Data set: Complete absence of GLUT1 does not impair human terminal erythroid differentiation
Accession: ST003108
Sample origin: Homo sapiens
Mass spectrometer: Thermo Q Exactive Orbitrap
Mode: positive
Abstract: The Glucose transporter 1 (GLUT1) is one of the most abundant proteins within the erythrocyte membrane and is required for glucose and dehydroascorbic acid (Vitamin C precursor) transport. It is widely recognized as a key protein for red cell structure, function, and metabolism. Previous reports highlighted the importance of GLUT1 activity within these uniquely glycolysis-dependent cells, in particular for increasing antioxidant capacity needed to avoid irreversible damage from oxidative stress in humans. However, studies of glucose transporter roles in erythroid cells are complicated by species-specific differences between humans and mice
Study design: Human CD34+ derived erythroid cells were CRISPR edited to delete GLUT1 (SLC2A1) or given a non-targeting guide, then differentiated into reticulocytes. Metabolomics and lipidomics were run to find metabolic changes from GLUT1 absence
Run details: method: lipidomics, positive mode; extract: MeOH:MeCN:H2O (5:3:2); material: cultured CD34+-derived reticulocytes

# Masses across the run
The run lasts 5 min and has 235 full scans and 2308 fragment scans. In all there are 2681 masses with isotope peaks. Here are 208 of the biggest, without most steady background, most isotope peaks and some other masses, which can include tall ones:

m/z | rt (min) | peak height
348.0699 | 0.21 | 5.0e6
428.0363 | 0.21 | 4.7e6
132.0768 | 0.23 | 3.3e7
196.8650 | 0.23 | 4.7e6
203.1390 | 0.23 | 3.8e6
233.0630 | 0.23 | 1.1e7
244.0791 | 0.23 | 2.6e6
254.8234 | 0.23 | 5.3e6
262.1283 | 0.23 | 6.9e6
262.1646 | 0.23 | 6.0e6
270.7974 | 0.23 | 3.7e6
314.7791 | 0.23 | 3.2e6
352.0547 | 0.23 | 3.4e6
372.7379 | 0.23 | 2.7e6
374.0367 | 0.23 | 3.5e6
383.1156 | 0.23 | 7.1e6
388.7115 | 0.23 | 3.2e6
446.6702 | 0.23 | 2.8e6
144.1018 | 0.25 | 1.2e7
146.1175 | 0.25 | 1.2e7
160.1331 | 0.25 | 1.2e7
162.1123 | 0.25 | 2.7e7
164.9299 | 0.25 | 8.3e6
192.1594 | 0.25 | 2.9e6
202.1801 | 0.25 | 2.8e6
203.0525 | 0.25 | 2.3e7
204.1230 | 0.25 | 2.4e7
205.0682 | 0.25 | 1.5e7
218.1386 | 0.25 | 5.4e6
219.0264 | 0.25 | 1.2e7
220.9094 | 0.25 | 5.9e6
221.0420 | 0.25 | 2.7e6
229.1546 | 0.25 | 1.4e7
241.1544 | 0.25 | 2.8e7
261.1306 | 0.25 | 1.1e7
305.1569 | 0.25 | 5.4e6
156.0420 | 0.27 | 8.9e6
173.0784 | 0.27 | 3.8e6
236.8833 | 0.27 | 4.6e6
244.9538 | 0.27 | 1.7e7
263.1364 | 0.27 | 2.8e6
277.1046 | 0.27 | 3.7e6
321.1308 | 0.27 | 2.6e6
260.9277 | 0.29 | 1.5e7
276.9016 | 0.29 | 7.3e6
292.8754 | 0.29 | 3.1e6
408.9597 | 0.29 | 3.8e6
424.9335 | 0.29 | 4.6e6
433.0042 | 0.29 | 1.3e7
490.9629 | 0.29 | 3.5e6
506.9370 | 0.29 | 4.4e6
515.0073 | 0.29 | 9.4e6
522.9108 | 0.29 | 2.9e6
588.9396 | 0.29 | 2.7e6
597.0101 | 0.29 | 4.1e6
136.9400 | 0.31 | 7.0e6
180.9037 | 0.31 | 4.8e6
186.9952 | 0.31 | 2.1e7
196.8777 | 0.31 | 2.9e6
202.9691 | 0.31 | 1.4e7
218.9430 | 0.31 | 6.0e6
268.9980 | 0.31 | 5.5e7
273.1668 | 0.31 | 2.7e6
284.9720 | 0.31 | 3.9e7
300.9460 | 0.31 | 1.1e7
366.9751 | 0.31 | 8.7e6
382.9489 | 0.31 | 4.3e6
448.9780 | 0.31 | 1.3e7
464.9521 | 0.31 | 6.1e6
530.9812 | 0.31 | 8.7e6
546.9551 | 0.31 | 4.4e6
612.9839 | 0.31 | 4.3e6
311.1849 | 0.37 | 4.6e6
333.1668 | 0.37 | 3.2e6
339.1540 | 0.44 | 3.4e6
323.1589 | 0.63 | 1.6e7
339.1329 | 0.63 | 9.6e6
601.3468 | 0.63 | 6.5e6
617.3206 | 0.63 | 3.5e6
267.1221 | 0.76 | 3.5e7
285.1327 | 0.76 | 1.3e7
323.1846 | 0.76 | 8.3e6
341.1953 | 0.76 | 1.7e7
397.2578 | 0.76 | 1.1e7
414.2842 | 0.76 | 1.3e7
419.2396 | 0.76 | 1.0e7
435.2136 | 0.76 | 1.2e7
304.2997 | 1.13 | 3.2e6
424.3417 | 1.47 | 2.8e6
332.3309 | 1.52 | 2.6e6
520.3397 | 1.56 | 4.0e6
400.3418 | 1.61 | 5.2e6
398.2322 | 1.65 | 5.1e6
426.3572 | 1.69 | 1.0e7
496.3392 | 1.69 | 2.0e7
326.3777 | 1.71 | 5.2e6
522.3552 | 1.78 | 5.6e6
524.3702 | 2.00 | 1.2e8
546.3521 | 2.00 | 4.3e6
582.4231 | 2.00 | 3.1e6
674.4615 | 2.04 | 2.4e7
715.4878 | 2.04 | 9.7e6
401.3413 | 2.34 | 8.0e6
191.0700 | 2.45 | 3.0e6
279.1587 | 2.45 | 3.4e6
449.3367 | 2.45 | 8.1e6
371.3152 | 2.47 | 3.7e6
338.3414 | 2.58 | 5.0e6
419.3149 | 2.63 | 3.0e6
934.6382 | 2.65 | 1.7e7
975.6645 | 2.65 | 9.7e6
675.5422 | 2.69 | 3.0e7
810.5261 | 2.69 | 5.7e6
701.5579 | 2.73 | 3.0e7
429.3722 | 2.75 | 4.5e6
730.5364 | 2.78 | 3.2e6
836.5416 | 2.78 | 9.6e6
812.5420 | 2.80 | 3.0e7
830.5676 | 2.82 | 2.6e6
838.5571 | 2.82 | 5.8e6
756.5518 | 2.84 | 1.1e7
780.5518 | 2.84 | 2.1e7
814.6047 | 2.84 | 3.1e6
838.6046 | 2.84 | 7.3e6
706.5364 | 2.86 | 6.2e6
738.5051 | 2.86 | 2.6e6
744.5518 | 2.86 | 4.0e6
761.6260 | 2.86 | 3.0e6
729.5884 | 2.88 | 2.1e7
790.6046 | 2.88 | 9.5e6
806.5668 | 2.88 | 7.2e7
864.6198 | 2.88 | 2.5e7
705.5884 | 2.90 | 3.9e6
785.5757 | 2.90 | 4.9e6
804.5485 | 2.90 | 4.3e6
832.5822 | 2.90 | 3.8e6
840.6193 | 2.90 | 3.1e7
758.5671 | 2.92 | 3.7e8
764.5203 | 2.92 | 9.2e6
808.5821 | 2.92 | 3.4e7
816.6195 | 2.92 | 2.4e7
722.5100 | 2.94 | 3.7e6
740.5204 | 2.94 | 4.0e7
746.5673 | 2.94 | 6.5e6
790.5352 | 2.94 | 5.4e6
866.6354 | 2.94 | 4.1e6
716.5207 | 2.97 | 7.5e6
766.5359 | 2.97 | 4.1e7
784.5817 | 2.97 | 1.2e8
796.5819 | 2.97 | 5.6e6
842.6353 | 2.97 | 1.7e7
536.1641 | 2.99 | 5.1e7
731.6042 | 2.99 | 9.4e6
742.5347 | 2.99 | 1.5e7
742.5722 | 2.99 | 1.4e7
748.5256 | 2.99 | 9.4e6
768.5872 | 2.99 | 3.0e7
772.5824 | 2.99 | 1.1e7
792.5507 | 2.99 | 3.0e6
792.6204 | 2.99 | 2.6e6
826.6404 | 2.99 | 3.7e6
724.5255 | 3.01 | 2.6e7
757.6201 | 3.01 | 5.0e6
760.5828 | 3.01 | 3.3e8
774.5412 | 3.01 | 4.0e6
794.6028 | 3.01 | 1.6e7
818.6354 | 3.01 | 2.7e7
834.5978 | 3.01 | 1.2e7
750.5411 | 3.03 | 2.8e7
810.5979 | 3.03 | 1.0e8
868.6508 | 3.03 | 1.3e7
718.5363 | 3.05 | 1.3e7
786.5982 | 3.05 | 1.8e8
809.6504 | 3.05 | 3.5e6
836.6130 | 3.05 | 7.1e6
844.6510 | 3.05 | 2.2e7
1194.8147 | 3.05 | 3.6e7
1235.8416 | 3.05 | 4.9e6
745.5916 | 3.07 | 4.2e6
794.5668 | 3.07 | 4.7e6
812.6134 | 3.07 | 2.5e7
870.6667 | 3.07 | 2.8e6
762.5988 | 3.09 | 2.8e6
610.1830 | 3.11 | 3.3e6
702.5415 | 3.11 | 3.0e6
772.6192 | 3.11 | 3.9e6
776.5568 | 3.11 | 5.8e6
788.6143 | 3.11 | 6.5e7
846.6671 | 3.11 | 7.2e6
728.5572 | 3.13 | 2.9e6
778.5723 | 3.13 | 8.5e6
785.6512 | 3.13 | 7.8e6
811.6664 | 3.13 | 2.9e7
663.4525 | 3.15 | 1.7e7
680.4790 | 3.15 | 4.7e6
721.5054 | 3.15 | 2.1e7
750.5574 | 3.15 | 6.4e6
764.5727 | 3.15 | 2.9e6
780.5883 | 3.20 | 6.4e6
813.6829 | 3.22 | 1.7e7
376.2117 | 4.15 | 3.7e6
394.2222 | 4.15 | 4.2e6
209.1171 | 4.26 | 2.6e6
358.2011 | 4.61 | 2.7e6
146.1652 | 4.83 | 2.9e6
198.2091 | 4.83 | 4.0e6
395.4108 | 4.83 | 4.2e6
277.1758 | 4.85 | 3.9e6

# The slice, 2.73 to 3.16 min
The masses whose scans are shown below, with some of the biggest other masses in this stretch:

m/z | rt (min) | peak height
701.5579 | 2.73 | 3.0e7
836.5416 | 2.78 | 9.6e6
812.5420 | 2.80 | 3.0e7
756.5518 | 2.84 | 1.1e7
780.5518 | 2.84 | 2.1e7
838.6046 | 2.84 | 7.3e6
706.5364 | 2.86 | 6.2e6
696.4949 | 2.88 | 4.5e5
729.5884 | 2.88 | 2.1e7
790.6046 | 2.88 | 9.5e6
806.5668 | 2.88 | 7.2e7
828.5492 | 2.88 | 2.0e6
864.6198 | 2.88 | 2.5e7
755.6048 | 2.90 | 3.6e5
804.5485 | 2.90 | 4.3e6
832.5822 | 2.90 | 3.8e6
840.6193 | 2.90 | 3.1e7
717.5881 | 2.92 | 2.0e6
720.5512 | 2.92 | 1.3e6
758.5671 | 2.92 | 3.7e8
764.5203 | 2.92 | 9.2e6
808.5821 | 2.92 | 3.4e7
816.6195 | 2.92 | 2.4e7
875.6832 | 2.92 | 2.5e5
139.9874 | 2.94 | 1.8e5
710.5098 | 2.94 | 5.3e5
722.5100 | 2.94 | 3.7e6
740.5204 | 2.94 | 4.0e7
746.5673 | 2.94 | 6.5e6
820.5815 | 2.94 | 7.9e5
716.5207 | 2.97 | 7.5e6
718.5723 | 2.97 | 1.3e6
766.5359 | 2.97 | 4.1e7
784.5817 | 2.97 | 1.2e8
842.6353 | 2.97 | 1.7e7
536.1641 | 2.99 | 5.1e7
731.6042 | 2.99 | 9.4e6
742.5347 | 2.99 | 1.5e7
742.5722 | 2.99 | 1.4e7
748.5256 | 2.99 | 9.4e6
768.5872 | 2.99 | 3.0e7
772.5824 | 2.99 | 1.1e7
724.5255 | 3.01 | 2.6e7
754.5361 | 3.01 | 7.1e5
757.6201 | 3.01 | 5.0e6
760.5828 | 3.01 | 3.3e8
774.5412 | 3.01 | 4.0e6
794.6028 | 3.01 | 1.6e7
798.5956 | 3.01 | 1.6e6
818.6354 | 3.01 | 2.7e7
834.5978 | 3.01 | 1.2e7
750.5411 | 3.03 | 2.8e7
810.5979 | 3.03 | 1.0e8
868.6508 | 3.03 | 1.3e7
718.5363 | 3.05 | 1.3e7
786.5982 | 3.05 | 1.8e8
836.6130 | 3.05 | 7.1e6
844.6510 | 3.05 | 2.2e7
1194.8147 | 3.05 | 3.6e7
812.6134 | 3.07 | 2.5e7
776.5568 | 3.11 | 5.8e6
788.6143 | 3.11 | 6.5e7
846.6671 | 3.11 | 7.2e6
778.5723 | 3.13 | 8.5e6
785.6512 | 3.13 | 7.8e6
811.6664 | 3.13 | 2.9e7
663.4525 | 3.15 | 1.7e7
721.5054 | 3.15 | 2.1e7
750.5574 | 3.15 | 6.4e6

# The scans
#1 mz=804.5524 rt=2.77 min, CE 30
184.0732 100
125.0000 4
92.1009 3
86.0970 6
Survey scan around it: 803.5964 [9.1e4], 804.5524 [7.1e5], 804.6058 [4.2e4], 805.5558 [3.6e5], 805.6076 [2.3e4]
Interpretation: Fragments are those of a phosphatidylcholine. Mass fits PC 38:7, C46H78NO8P, as [M+H]+.
Fragment ions: 86.0970 C5H12N+; 184.0732 C5H15NO4P+

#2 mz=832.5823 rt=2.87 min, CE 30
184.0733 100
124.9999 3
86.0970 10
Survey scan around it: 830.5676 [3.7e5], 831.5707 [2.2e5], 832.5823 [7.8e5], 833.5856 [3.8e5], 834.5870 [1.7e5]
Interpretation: phosphatidylcholine; PC 40:7; C48H82NO8P; [M+H]+.
Fragment ions: 86.0970 C5H12N+; 184.0733 C5H15NO4P+

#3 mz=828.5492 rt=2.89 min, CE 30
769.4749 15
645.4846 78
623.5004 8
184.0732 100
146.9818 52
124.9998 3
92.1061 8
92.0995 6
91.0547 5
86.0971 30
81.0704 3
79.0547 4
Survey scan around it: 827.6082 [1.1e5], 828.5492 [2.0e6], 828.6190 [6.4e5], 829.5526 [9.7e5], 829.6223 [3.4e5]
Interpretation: Ion formula probably C46H80NNaO8P+. Class: Glycerophospholipids.
Fragment ions: 86.0971 C5H12N+; 91.0547 C7H7+; 146.9818 C2H5NaO4P+; 623.5004 C39H68NaO4+; 645.4846 C34H71NaO7P+

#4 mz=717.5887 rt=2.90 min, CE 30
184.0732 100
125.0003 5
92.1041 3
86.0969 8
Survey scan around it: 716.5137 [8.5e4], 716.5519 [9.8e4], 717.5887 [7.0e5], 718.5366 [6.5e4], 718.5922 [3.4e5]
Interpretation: Level 3: SM 35:1;O2 | C40H81N2O6P | [M+H]+. Only the total of carbons and double bonds is known.
Fragment ions: 86.0969 C5H12N+; 125.0003 C2H6O4P+; 184.0732 C5H15NO4P+

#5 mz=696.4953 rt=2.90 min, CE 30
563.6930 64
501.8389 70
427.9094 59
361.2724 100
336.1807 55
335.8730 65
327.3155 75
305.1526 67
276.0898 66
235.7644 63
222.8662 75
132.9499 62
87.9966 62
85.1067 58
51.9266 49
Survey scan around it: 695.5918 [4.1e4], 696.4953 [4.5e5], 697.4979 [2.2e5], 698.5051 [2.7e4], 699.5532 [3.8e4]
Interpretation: Ion formula probably C39H71NO7P+. Some main peaks are unassigned, so the spectrum may be mixed.

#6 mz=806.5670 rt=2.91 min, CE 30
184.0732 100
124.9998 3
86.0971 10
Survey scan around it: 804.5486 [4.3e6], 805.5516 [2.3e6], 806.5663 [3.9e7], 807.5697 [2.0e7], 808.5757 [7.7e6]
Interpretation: [M+H]+ of PC 38:6, C46H80NO8P (rule-based lipid annotation).
Fragment ions: 86.0971 C5H12N+; 184.0732 C5H15NO4P+

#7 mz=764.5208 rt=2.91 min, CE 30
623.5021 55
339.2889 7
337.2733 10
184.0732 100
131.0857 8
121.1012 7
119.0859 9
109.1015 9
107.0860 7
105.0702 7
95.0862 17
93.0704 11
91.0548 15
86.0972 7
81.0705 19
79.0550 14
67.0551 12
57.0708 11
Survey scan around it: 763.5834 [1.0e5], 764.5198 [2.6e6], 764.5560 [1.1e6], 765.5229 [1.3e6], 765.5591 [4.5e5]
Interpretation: Ion formula C43H75NO8P+; adduct and structure open.
Fragment ions: 57.0708 C4H9+; 67.0551 C5H7+; 79.0550 C6H7+; 81.0705 C6H9+; 86.0972 C5H12N+; 91.0548 C7H7+; 93.0704 C7H9+; 95.0862 C7H11+; 105.0702 C8H9+; 107.0860 C8H11+; 109.1015 C8H13+; 119.0859 C9H11+; 121.1012 C9H13+; 131.0857 C10H11+; 184.0732 C5H15NO4P+

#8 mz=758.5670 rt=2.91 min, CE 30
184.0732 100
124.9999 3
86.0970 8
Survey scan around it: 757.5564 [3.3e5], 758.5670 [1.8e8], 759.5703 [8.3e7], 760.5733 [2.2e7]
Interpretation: Lipid PC 34:2 (C42H80NO8P, [M+H]+); chains and positions are not fixed.
Fragment ions: 86.0970 C5H12N+; 184.0732 C5H15NO4P+

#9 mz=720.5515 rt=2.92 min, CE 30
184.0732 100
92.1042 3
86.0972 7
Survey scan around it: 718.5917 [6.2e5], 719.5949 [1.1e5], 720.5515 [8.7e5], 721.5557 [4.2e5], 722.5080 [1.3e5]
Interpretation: Level 3: PC 31:0 | C39H78NO8P | [M+H]+.
Fragment ions: 86.0972 C5H12N+; 184.0732 C5H15NO4P+

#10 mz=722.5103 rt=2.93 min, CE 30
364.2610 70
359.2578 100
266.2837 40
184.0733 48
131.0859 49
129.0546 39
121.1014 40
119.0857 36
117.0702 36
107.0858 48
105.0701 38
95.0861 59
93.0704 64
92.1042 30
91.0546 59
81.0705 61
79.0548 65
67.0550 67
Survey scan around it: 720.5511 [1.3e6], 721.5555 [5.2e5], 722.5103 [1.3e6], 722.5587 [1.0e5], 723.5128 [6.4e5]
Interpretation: Ion formula C41H73NO7P+; adduct and structure open.
Fragment ions: 67.0550 C5H7+; 79.0548 C6H7+; 81.0705 C6H9+; 91.0546 C7H7+; 93.0704 C7H9+; 95.0861 C7H11+; 105.0701 C8H9+; 107.0858 C8H11+; 117.0702 C9H9+; 119.0857 C9H11+; 121.1014 C9H13+; 129.0546 C6H9O3+; 131.0859 C10H11+; 184.0733 C5H15NO4P+; 359.2578 C23H35O3+; 364.2610 C18H39NO4P+

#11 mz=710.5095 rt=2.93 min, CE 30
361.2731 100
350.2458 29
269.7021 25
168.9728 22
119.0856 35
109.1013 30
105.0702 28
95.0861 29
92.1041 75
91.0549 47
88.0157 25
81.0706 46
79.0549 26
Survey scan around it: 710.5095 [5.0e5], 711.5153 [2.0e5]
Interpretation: Ion formula probably C40H73NO7P+.
Fragment ions: 79.0549 C6H7+; 81.0706 C6H9+; 91.0549 C7H7+; 95.0861 C7H11+; 105.0702 C8H9+; 109.1013 C8H13+; 119.0856 C9H11+; 350.2458 C17H37NO4P+

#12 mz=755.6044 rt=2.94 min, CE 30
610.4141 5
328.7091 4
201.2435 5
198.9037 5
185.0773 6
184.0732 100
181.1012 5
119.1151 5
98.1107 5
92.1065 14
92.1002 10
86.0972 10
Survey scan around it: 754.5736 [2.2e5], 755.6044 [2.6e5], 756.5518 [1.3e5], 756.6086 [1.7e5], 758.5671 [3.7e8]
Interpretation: Level 3: SM 38:3;O2 | C43H83N2O6P | [M+H]+.
Fragment ions: 86.0972 C5H12N+; 181.1012 C14H13+; 184.0732 C5H15NO4P+

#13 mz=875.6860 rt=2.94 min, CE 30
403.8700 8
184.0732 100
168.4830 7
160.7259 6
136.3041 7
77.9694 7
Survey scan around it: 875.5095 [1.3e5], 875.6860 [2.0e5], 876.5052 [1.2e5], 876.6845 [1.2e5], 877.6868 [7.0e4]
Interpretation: A weak lead: PC 40:2;O, C48H92NO9P, [M+NH4]+. This scan alone may not settle the call.
Fragment ions: 184.0732 C5H15NO4P+

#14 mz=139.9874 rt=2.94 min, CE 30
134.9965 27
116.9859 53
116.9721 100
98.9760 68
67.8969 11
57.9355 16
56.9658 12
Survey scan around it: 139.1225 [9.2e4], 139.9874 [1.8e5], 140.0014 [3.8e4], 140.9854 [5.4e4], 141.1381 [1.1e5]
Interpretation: Reads as inorganic or metal-containing ion.

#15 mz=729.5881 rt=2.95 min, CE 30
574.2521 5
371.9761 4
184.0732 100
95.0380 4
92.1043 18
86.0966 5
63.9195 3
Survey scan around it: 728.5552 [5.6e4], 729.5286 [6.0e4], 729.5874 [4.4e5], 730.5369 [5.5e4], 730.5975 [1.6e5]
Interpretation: sphingomyelin; SM 36:2;O2; C41H81N2O6P; [M+H]+.
Fragment ions: 86.0966 C5H12N+; 184.0732 C5H15NO4P+

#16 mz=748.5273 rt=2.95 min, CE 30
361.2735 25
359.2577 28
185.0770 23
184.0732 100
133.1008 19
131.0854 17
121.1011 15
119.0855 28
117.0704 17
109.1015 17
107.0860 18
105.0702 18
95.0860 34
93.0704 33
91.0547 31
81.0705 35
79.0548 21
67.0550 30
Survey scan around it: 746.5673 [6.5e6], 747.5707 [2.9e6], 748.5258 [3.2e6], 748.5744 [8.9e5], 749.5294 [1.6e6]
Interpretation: Ion formula C43H75NO7P+; adduct and structure open.
Fragment ions: 67.0550 C5H7+; 79.0548 C6H7+; 81.0705 C6H9+; 91.0547 C7H7+; 93.0704 C7H9+; 95.0860 C7H11+; 105.0702 C8H9+; 107.0860 C8H11+; 109.1015 C8H13+; 117.0704 C9H9+; 119.0855 C9H11+; 121.1011 C9H13+; 131.0854 C10H11+; 133.1008 C10H13+; 184.0732 C5H15NO4P+; 361.2735 C23H37O3+

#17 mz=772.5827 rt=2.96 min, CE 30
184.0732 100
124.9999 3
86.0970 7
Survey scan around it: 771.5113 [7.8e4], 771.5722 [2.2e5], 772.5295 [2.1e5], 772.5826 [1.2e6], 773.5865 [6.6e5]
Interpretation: Ion C43H83NO8P+, likely [M+H]+ of C43H82NO8P; structure open.
Fragment ions: 86.0970 C5H12N+; 184.0732 C5H15NO4P+

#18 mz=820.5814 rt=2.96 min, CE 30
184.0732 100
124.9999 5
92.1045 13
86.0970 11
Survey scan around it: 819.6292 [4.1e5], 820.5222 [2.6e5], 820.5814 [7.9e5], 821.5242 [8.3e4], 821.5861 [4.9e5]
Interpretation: Ion formula C47H83NO8P+; adduct and structure open. Class: Glycerophospholipids.
Fragment ions: 86.0970 C5H12N+; 124.9999 C2H6O4P+; 184.0732 C5H15NO4P+

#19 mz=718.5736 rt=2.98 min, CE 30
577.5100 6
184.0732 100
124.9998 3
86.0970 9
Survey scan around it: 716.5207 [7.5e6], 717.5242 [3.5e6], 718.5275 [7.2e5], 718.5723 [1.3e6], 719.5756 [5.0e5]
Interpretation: ether phosphatidylcholine; PC O-32:1; C40H80NO7P; [M+H]+.
Fragment ions: 86.0970 C5H12N+; 184.0732 C5H15NO4P+

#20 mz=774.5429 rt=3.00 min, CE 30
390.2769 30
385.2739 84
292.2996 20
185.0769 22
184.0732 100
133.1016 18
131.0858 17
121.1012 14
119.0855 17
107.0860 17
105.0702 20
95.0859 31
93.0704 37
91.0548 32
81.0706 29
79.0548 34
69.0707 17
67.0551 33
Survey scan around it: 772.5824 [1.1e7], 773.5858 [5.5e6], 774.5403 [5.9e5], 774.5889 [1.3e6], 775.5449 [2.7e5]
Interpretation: Ion formula C45H77NO7P+; adduct and structure open. Class: Glycerophospholipids.
Fragment ions: 67.0551 C5H7+; 69.0707 C5H9+; 79.0548 C6H7+; 81.0706 C6H9+; 91.0548 C7H7+; 93.0704 C7H9+; 95.0859 C7H11+; 105.0702 C8H9+; 107.0860 C8H11+; 119.0855 C9H11+; 121.1012 C9H13+; 131.0858 C10H11+; 133.1016 C10H13+; 184.0732 C5H15NO4P+; 390.2769 C20H41NO4P+

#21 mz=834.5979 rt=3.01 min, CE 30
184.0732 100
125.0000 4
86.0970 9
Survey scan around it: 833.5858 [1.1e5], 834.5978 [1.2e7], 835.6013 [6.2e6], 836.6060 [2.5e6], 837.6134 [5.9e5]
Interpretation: Fragments are those of a phosphatidylcholine. Mass fits PC 40:6, C48H84NO8P, as [M+H]+. Only the total of carbons and double bonds is known.
Fragment ions: 86.0970 C5H12N+; 184.0732 C5H15NO4P+

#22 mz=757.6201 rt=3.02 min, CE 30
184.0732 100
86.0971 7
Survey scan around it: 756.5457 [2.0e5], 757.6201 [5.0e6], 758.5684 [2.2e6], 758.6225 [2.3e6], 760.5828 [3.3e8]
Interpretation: Lipid: SM 38:2;O2 (C43H85N2O6P, [M+H]+). Only the total of carbons and double bonds is known.
Fragment ions: 86.0971 C5H12N+; 184.0732 C5H15NO4P+

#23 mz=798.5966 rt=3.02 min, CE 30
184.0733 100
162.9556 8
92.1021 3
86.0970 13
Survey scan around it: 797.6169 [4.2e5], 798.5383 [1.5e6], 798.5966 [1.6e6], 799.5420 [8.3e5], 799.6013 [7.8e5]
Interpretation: Ion formula C45H85NO8P+; adduct and structure open.
Fragment ions: 86.0970 C5H12N+; 184.0733 C5H15NO4P+

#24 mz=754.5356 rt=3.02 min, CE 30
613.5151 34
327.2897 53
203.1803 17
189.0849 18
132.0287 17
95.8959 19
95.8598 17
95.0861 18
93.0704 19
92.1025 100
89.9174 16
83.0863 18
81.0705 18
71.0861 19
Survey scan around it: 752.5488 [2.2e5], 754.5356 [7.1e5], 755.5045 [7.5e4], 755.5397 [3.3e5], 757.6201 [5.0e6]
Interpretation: Ion formula C42H77NO8P+; adduct and structure open. This scan alone may not settle the call.
Fragment ions: 71.0861 C5H11+; 81.0705 C6H9+; 83.0863 C6H11+; 93.0704 C7H9+; 95.0861 C7H11+; 132.0287 C4H6NO4+; 203.1803 C15H23+; 327.2897 C20H39O3+

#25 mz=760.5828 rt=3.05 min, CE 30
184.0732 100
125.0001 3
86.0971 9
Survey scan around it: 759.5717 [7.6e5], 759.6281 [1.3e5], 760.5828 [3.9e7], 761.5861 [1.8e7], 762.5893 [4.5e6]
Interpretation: Ion C42H83NO8P+, likely [M+H]+ of C42H82NO8P; structure open.
Fragment ions: 86.0971 C5H12N+; 184.0732 C5H15NO4P+

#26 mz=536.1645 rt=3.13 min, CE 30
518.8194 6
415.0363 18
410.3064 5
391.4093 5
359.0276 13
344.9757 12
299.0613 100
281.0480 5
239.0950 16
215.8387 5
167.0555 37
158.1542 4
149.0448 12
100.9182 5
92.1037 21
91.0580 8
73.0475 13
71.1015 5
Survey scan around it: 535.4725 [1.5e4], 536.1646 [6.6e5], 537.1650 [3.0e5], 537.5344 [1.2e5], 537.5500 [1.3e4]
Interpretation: Reads as siloxane background ion.

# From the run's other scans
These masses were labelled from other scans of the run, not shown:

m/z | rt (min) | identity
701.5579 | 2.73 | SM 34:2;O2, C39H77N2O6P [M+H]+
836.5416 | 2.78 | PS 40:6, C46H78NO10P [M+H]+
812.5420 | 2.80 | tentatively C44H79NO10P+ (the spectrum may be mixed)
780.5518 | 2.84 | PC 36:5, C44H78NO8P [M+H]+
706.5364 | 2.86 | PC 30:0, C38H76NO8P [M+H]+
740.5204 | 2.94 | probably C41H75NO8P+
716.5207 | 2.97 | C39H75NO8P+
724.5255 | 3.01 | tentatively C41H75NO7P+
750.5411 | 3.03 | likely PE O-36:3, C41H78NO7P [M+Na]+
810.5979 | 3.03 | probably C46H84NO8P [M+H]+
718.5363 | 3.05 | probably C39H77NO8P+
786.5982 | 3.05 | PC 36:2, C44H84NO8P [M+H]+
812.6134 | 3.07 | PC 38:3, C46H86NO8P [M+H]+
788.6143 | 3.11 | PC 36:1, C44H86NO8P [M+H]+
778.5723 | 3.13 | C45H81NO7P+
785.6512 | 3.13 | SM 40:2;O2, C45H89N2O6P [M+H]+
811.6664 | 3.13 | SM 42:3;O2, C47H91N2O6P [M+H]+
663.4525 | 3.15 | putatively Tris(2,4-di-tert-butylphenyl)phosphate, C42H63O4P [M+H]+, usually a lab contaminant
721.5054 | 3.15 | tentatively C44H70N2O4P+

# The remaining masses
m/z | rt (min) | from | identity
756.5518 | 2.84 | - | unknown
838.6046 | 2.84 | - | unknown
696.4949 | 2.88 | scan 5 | tentatively C39H71NO7P+ (the spectrum may be mixed)
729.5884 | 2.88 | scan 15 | SM 36:2;O2, C41H81N2O6P [M+H]+
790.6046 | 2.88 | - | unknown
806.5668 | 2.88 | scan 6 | PC 38:6, C46H80NO8P [M+H]+
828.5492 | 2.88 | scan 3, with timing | probably [M+Na]+ of the molecule that gives 806.5668 (PC 38:6)
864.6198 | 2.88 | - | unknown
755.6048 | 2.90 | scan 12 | SM 38:3;O2, C43H83N2O6P [M+H]+
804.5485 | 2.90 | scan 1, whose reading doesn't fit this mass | unknown
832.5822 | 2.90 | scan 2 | PC 40:7, C48H82NO8P [M+H]+
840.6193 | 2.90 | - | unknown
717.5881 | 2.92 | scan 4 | SM 35:1;O2, C40H81N2O6P [M+H]+
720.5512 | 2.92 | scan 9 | PC 31:0, C39H78NO8P [M+H]+
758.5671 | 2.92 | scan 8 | PC 34:2, C42H80NO8P [M+H]+
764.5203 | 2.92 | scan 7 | C43H75NO8P+
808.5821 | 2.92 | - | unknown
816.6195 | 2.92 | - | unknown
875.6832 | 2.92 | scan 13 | tentatively PC 40:2;O, C48H92NO9P [M+NH4]+
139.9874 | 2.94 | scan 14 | probably an inorganic or metal-containing ion
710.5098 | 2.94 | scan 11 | tentatively C40H73NO7P+
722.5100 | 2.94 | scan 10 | C41H73NO7P+
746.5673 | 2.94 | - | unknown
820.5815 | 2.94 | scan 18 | C47H83NO8P+
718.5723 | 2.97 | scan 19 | PC O-32:1, C40H80NO7P [M+H]+
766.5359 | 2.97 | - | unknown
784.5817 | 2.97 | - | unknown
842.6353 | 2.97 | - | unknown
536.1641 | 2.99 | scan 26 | probably a siloxane background ion
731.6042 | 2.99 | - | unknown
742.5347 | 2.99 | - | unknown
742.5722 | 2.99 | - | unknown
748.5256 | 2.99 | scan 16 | C43H75NO7P+
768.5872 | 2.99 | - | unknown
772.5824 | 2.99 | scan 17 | probably C43H82NO8P [M+H]+
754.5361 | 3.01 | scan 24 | probably C42H77NO8P+
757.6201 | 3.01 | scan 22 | SM 38:2;O2, C43H85N2O6P [M+H]+
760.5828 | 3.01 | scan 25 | probably C42H82NO8P [M+H]+
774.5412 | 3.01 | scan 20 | C45H77NO7P+
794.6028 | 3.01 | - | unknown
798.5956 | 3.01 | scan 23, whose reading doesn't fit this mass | unknown
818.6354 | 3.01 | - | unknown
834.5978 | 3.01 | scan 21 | PC 40:6, C48H84NO8P [M+H]+
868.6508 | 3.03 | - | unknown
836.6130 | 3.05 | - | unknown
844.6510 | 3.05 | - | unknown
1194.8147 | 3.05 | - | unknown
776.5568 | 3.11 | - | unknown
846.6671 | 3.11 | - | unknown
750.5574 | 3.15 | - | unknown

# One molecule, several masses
- At 2.88 min, 2 masses probably come from one molecule, PC 38:6 (C46H80NO8P): 806.5668 [M+H]+ and 828.5492 [M+Na]+.